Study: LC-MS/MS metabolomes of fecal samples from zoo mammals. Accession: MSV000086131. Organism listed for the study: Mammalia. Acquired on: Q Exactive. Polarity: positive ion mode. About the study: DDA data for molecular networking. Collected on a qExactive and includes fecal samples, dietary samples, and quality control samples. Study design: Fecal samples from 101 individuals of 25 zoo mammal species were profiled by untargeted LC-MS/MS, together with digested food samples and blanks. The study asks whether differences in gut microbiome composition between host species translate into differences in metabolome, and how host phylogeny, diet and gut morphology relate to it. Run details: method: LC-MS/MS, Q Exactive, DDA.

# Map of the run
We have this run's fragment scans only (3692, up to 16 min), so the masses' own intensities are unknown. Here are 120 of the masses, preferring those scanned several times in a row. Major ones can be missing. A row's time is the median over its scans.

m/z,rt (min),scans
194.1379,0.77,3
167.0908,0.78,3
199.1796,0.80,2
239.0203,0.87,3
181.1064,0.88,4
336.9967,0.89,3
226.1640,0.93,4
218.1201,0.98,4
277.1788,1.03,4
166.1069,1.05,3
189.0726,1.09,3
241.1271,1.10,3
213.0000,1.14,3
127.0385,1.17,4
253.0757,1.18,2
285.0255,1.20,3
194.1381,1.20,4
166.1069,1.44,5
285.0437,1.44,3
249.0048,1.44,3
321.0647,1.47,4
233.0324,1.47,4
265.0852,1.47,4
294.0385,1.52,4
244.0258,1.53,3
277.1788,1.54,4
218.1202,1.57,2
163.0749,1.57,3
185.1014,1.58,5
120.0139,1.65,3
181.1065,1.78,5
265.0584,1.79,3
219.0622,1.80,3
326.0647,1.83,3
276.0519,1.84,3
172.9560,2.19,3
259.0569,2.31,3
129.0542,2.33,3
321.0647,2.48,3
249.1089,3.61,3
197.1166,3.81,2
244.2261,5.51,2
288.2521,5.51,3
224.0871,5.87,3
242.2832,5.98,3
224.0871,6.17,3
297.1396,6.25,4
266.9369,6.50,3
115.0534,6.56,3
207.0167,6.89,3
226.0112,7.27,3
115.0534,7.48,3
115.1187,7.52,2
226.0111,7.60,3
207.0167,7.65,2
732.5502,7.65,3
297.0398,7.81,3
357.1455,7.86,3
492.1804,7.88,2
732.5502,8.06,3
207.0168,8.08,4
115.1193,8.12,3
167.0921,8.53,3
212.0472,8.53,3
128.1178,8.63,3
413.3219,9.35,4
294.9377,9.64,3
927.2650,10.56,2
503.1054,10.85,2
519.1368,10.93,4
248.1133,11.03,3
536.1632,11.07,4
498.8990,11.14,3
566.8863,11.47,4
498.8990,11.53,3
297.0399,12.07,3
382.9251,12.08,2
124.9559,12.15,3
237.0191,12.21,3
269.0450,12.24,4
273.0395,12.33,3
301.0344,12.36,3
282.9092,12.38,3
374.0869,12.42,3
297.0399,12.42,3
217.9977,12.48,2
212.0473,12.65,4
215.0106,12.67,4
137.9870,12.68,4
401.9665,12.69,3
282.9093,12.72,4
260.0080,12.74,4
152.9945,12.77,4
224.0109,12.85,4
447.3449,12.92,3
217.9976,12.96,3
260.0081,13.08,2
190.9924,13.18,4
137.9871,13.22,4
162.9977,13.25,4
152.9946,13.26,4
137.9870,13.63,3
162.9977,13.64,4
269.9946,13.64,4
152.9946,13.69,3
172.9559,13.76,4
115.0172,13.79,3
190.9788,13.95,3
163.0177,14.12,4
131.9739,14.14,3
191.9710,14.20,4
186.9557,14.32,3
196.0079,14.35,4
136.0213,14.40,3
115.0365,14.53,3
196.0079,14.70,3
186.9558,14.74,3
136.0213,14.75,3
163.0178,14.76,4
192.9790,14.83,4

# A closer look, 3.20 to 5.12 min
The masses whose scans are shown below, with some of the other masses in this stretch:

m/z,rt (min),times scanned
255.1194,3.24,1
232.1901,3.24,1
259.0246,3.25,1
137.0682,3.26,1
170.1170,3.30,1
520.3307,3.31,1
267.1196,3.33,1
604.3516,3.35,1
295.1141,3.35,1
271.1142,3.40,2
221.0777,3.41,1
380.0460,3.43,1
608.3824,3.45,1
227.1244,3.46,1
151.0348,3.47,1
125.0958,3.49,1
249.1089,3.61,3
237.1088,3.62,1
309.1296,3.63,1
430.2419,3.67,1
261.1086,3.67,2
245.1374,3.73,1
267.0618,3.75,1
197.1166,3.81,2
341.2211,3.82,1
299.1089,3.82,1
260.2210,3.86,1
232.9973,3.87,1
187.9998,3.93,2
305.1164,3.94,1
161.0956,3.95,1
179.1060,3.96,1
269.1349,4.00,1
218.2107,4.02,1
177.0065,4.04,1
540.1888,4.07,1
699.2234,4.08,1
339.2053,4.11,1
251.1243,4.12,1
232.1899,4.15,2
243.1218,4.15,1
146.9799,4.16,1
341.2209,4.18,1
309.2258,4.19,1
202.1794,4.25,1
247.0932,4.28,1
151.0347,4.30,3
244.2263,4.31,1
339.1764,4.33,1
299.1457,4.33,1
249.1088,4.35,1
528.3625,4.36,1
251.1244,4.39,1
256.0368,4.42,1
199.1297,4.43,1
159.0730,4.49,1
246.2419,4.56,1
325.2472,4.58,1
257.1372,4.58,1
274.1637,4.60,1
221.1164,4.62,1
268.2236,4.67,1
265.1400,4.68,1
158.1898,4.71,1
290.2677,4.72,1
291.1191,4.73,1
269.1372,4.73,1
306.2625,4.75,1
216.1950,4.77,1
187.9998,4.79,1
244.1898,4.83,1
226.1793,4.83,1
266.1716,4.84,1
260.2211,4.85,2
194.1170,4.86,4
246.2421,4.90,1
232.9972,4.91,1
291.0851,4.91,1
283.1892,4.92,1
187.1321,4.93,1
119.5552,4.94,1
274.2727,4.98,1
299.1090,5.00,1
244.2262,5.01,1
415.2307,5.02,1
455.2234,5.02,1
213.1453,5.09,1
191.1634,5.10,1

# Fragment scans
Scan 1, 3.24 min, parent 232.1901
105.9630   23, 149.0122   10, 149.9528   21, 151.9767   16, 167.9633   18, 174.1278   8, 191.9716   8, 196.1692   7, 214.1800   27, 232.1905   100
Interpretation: Best ion formula, uncertain: C12H26NO3+.

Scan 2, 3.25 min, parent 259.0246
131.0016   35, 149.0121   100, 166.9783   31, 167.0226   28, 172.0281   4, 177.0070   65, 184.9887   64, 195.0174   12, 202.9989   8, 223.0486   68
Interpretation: Reads as metal adduct ion.

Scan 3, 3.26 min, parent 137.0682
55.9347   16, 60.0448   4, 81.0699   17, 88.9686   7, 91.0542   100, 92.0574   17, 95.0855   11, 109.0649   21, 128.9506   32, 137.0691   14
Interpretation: Unknown.

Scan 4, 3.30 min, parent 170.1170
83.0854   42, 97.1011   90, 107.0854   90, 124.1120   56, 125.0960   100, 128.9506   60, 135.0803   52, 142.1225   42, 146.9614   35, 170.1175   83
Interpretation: Ion formula C9H16NO2+; adduct and structure open.
Assigned peaks:
  170.1175 C9H16NO2+ precursor
  142.1225 C8H16NO+
  135.0803 C9H11O+
  125.0960 C8H13O+
  124.1120 C8H14N+
  107.0854 C8H11+
  97.1011 C7H13+
  83.0854 C6H11+

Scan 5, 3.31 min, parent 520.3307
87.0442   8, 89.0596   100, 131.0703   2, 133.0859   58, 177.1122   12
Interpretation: Level 2: undecaethylene glycol | C22H46O12 | [M+NH4]+ | OCCOCCOCCOCCOCCOCCOCCOCCOCCOCCOCCO. Belongs to Organooxygen compounds.
Assigned peaks:
  177.1122 C8H17O4+
  133.0859 C6H13O3+
  131.0703 C6H11O3+
  89.0596 C4H9O2+
  87.0442 C4H7O2+

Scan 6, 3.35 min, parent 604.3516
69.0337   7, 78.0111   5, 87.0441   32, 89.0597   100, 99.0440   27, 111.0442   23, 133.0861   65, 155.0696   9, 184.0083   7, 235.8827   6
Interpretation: Ion C26H54NO14+, likely [M+NH4]+ of C26H50O14; structure open.
Structure candidates for C26H50O14 [M+NH4]+, most likely first:
  11% OCCOCCOCCOCCOCCOC1COC2C(OCCOCCOCCOCCOCCO)COC12 (in silico)
  4% OCCOCCOCCOCCOCCOCCOC1COC2C(OCCOCCOCCOCCO)COC12 (in silico)
  85% something else
Assigned peaks:
  184.0083 C3H6NO8+
  155.0696 C8H11O3+
  133.0861 C6H13O3+
  111.0442 C6H7O2+
  99.0440 C5H7O2+
  89.0597 C4H9O2+
  87.0441 C4H7O2+
  69.0337 C4H5O+

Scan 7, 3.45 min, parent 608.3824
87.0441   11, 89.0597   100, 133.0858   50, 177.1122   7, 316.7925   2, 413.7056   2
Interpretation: HO-PEG13-OH, OCCOCCOCCOCCOCCOCCOCCOCCOCCOCCOCCOCCOCCO; C26H54O14, [M+NH4]+. No standard was run. Likely class: Organooxygen compounds.
Structure candidates for C26H54O14 [M+NH4]+, most likely first:
  97% HO-PEG13-OH, OCCOCCOCCOCCOCCOCCOCCOCCOCCOCCOCCOCCOCCO
  3% something else
Assigned peaks:
  177.1122 C8H17O4+
  133.0858 C6H13O3+
  89.0597 C4H9O2+
  87.0441 C4H7O2+

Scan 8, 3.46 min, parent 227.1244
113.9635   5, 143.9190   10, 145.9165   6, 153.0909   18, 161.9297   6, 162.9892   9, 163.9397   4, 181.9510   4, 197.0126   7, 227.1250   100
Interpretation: By mass alone: 153.0909 C9H13O2+.

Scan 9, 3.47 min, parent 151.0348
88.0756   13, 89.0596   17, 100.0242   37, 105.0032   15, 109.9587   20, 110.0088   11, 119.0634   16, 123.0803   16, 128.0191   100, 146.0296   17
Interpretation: Likely magnesium adduct ion: MgC5H7N2O2+.

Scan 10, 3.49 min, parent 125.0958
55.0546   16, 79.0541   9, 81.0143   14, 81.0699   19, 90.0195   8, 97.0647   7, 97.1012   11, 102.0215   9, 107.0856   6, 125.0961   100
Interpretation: Ion formula C8H13O+; adduct and structure open.
Assigned peaks:
  125.0961 C8H13O+ precursor
  107.0856 C8H11+
  97.1012 C7H13+
  97.0647 C6H9O+
  81.0699 C6H9+
  79.0541 C6H7+
  55.0546 C4H7+

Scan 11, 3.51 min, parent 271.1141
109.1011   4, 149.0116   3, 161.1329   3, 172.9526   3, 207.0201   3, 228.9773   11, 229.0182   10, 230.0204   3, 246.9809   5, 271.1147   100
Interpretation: By mass alone: 109.1011 C8H13+.

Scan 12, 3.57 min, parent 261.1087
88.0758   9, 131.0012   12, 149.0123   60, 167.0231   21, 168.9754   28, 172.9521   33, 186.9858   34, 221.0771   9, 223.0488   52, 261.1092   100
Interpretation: Best ion formula, uncertain: C13H18NaO4+. Another ion of the same compound would help confirm this. Some main peaks are unassigned, so the spectrum may be mixed.

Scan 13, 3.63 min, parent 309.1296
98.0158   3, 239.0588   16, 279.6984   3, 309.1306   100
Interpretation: Ion formula C14H22NaO6+; adduct and structure open. A better scan would help confirm this.

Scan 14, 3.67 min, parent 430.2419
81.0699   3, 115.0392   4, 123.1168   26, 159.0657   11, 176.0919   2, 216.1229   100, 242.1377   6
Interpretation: [M+H]+ of C21H35NO8, probably COC(=O)CCC(=O)OCCN1C(C)(C)CC(OC(=O)CCC(=O)OC)CC1(C)C. Likely class: Carboxylic acids and derivatives.
Structure candidates for C21H35NO8 [M+H]+, most likely first:
  77% COC(=O)CCC(=O)OCCN1C(C)(C)CC(OC(=O)CCC(=O)OC)CC1(C)C
  23% something else
Assigned peaks:
  242.1377 C12H20NO4+
  216.1229 C10H18NO4+
  159.0657 C7H11O4+
  123.1168 C9H15+

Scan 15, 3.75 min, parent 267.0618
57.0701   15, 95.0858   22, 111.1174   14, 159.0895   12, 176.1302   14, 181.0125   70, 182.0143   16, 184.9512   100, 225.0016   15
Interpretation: Best ion formula, uncertain: C11H16KO5+. Another ion of the same compound would help confirm this.

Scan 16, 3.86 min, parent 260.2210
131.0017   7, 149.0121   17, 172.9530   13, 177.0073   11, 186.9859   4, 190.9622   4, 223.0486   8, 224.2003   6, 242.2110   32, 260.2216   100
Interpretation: Ion C14H30NO3+, likely [M+H]+ of C14H29NO3; structure open.

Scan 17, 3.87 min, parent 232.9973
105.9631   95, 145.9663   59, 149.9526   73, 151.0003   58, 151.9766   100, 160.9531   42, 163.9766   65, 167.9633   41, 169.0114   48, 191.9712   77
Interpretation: Reads as inorganic or metal-containing ion.

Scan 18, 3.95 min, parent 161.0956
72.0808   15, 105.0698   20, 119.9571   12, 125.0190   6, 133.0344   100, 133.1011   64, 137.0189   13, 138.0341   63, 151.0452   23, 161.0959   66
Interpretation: Best ion formula, uncertain: C11H13O+. Another ion of the same compound would help confirm this.

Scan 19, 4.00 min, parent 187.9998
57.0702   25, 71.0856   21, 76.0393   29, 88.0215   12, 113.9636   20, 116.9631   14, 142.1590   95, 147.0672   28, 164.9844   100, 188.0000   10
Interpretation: No annotation.

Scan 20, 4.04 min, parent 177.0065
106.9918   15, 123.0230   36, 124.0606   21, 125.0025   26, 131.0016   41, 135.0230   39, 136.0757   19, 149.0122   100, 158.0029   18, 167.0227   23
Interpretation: Likely calcium adduct ion: CaC5H8NO2Na+.

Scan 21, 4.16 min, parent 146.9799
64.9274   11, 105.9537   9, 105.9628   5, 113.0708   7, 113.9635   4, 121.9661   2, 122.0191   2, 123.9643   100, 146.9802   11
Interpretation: Reads as inorganic or metal-containing ion.

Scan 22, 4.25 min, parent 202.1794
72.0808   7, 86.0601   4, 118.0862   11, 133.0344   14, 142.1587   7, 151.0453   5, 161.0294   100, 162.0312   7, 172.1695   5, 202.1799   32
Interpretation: Ion C11H24NO2+, likely [M+H]+ of C11H23NO2; structure open. Some main peaks are unassigned, so the spectrum may be mixed.

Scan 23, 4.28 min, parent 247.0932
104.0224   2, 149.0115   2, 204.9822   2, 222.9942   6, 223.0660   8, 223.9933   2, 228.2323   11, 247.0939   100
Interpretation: Best ion formula, uncertain: C12H16NaO4+. Another ion of the same compound would help confirm this.

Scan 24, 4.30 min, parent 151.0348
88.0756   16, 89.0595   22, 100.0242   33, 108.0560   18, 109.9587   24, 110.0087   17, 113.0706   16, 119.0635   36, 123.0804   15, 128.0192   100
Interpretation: Likely magnesium adduct ion: MgC5H7N2O2+. A better scan would help confirm this.

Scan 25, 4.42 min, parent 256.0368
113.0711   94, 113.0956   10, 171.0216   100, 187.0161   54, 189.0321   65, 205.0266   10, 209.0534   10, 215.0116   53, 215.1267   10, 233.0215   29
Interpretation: Not annotated.

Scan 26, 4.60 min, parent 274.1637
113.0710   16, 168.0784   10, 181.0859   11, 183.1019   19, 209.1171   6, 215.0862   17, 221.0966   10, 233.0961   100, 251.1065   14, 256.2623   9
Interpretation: Ion formula C13H24NO5+; adduct and structure open. Another ion of the same compound would help confirm this. Some main peaks are unassigned, so the spectrum may be mixed.

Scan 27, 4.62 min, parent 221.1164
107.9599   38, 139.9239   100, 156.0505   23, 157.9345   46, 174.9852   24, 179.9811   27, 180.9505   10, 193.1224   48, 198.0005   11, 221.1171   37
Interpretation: Best ion formula, uncertain: C13H17O3+. The call may need more than this one scan. Some main peaks are unassigned, so the spectrum may be mixed.

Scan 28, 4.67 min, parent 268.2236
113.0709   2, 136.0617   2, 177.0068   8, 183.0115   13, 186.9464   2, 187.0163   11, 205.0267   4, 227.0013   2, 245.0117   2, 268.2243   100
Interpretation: Ion formula C14H31NNaO2+; adduct and structure open. Another ion of the same compound would help confirm this.

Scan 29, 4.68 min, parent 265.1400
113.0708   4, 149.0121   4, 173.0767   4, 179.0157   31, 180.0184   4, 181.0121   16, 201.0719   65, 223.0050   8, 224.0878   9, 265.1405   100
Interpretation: Ion formula C13H22NaO4+; adduct and structure open. Another ion of the same compound would help confirm this. Some main peaks are unassigned, so the spectrum may be mixed.

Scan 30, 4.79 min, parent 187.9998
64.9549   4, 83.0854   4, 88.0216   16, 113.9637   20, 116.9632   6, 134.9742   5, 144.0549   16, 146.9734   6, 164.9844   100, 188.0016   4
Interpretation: Reads as inorganic or metal-containing ion.

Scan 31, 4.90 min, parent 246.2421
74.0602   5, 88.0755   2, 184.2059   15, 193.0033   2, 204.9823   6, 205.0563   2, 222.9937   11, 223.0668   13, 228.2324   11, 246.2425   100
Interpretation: Best ion formula, uncertain: C14H32NO2+.

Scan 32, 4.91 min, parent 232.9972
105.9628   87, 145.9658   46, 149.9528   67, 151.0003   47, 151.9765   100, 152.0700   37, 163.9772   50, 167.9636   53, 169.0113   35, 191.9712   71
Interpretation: Reads as inorganic or metal-containing ion.

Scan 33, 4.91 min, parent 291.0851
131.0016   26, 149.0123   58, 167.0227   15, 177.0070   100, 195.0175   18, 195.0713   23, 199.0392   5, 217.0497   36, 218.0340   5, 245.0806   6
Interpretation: Reads as metal adduct ion.

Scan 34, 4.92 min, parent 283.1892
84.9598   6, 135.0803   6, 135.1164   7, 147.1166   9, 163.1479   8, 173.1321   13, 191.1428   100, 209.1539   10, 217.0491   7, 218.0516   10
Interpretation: Ion C16H27O4+, likely [M+H]+ of C16H26O4; structure open.
Assigned peaks:
  209.1539 C13H21O2+
  191.1428 C13H19O+
  173.1321 C13H17+
  163.1479 C12H19+
  147.1166 C11H15+
  135.1164 C10H15+
  135.0803 C9H11O+

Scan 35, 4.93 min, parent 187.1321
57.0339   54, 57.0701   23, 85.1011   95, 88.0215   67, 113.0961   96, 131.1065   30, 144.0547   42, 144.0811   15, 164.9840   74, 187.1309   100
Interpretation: By mass alone: 131.1065 C7H15O2+, 113.0961 C7H13O+, 85.1011 C6H13+, 57.0701 C4H9+, 57.0339 C3H5O+.

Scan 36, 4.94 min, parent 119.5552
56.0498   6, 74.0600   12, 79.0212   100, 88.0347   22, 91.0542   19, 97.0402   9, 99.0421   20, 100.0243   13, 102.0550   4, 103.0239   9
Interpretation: No confident match or formula.

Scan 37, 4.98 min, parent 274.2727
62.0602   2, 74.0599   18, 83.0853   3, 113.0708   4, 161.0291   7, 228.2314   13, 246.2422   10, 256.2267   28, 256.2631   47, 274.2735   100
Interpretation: Best ion formula, uncertain: C16H36NO2+.
Assigned peaks:
  274.2735 C16H36NO2+ precursor
  256.2631 C16H34NO+
  246.2422 C14H32NO2+
  228.2314 C14H30NO+
  83.0853 C6H11+
  74.0599 C3H8NO+
  62.0602 C2H8NO+

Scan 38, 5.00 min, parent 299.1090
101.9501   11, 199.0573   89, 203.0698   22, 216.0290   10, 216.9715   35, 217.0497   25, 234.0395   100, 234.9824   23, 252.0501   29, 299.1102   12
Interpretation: Unassigned.

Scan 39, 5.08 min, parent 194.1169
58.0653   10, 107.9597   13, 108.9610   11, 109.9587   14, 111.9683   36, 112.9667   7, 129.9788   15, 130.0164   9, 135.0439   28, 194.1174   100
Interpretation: Ion C11H16NO2+, likely [M]+ of C11H16NO2; structure open.

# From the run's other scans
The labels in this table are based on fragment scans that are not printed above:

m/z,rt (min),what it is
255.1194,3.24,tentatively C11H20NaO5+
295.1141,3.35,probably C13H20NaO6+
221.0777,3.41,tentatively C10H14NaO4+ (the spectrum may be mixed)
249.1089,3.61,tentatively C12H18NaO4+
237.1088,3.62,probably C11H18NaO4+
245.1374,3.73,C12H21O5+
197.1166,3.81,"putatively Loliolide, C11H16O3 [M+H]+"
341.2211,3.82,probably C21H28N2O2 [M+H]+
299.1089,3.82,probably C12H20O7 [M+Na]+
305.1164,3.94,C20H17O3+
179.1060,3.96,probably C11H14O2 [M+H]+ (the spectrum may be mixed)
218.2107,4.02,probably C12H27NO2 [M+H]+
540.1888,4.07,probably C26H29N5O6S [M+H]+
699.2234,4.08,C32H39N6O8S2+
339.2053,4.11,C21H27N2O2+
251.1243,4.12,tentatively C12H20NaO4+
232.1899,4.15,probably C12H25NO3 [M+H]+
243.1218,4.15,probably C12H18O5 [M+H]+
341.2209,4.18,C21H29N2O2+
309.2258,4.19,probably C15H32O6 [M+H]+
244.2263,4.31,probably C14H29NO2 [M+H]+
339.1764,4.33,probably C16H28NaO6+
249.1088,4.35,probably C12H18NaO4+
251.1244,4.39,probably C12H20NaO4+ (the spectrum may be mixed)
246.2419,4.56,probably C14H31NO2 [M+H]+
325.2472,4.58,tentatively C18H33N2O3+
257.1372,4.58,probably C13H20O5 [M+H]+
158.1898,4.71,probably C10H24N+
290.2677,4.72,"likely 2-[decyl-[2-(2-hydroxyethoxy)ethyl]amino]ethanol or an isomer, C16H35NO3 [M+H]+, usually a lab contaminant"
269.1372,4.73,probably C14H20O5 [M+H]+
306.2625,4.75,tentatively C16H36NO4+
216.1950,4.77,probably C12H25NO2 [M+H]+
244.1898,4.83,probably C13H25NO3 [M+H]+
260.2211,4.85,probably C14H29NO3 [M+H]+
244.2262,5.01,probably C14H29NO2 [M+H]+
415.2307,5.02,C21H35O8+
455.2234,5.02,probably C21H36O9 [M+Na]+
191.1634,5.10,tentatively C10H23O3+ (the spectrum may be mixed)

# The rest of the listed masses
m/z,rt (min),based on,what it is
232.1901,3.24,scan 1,tentatively C12H26NO3+
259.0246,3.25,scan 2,probably a metal adduct ion
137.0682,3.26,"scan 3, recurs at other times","unknown (perhaps background, or a peak's tail)"
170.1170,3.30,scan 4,C9H16NO2+
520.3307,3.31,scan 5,"putatively undecaethylene glycol, C22H46O12 [M+NH4]+, usually a lab contaminant"
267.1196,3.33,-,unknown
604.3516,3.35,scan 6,probably C26H50O14 [M+NH4]+
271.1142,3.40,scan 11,unknown
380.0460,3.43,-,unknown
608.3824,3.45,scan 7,"HO-PEG13-OH, C26H54O14 [M+NH4]+, usually a lab contaminant"
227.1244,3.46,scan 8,unknown
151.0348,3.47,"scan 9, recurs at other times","probably a magnesium adduct ion (perhaps background, or a peak's tail)"
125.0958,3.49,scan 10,C8H13O+
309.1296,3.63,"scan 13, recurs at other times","probably C14H22NaO6+ (perhaps background, or a peak's tail)"
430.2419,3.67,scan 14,"likely COC(=O)CCC(=O)OCCN1C(C)(C)CC(OC(=O)CCC(=O)OC)CC1(C)C, C21H35NO8 [M+H]+, usually a lab contaminant"
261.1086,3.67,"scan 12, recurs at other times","tentatively C13H18NaO4+ (the spectrum may be mixed) (perhaps background, or a peak's tail)"
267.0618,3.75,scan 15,tentatively C11H16KO5+
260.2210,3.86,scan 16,probably C14H29NO3 [M+H]+
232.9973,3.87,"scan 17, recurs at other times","probably an inorganic or metal-containing ion (perhaps background, or a peak's tail)"
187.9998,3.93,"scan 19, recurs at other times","unknown (perhaps background, or a peak's tail)"
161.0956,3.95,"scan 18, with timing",probably [M+H-H2O]+ of the molecule that gives 179.1060 (C11H14O2)
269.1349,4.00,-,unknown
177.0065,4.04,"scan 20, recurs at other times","probably a calcium adduct ion (perhaps background, or a peak's tail)"
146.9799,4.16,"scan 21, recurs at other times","probably an inorganic or metal-containing ion (perhaps background, or a peak's tail)"
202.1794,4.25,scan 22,probably C11H23NO2 [M+H]+ (the spectrum may be mixed)
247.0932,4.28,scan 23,tentatively C12H16NaO4+
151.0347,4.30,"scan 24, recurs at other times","probably a magnesium adduct ion (perhaps background, or a peak's tail)"
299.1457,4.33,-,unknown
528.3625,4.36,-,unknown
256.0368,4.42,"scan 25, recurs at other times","unknown (perhaps background, or a peak's tail)"
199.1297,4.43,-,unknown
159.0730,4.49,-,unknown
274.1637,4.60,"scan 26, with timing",probably [M+NH4]+ of the molecule that gives 257.1372 (C13H20O5)
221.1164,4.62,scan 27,tentatively C13H17O3+ (the spectrum may be mixed)
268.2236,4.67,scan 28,probably C14H31NNaO2+
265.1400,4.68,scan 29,probably C13H22NaO4+ (the spectrum may be mixed)
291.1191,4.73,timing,probably [M+Na]+ of the molecule that gives 269.1372 (C14H20O5)
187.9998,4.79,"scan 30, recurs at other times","probably an inorganic or metal-containing ion (perhaps background, or a peak's tail)"
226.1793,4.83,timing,probably [M+H-H2O]+ of the molecule that gives 244.1898 (C13H25NO3)
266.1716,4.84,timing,probably [M+Na]+ of the molecule that gives 244.1898 (C13H25NO3)
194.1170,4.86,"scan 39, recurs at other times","probably C11H16NO2 [M]+ (perhaps background, or a peak's tail)"
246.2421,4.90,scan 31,tentatively C14H32NO2+
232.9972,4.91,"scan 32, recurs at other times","probably an inorganic or metal-containing ion (perhaps background, or a peak's tail)"
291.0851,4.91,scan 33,probably a metal adduct ion
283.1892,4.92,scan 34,probably C16H26O4 [M+H]+
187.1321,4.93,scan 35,unknown
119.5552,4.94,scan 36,unknown
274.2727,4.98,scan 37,tentatively C16H36NO2+
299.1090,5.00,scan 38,unknown
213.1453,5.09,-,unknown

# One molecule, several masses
- At 3.96 min, 2 masses probably come from one molecule, C11H14O2: 179.1060 [M+H]+ and 161.0956 [M+H-H2O]+.
- At 4.58 min, 2 masses probably come from one molecule, C13H20O5: 257.1372 [M+H]+ and 274.1637 [M+NH4]+.
- At 4.73 min, 2 masses probably come from one molecule, C14H20O5: 269.1372 [M+H]+ and 291.1191 [M+Na]+.
- At 4.83 min, 3 masses probably come from one molecule, C13H25NO3: 244.1898 [M+H]+, 266.1716 [M+Na]+ and 226.1793 [M+H-H2O]+.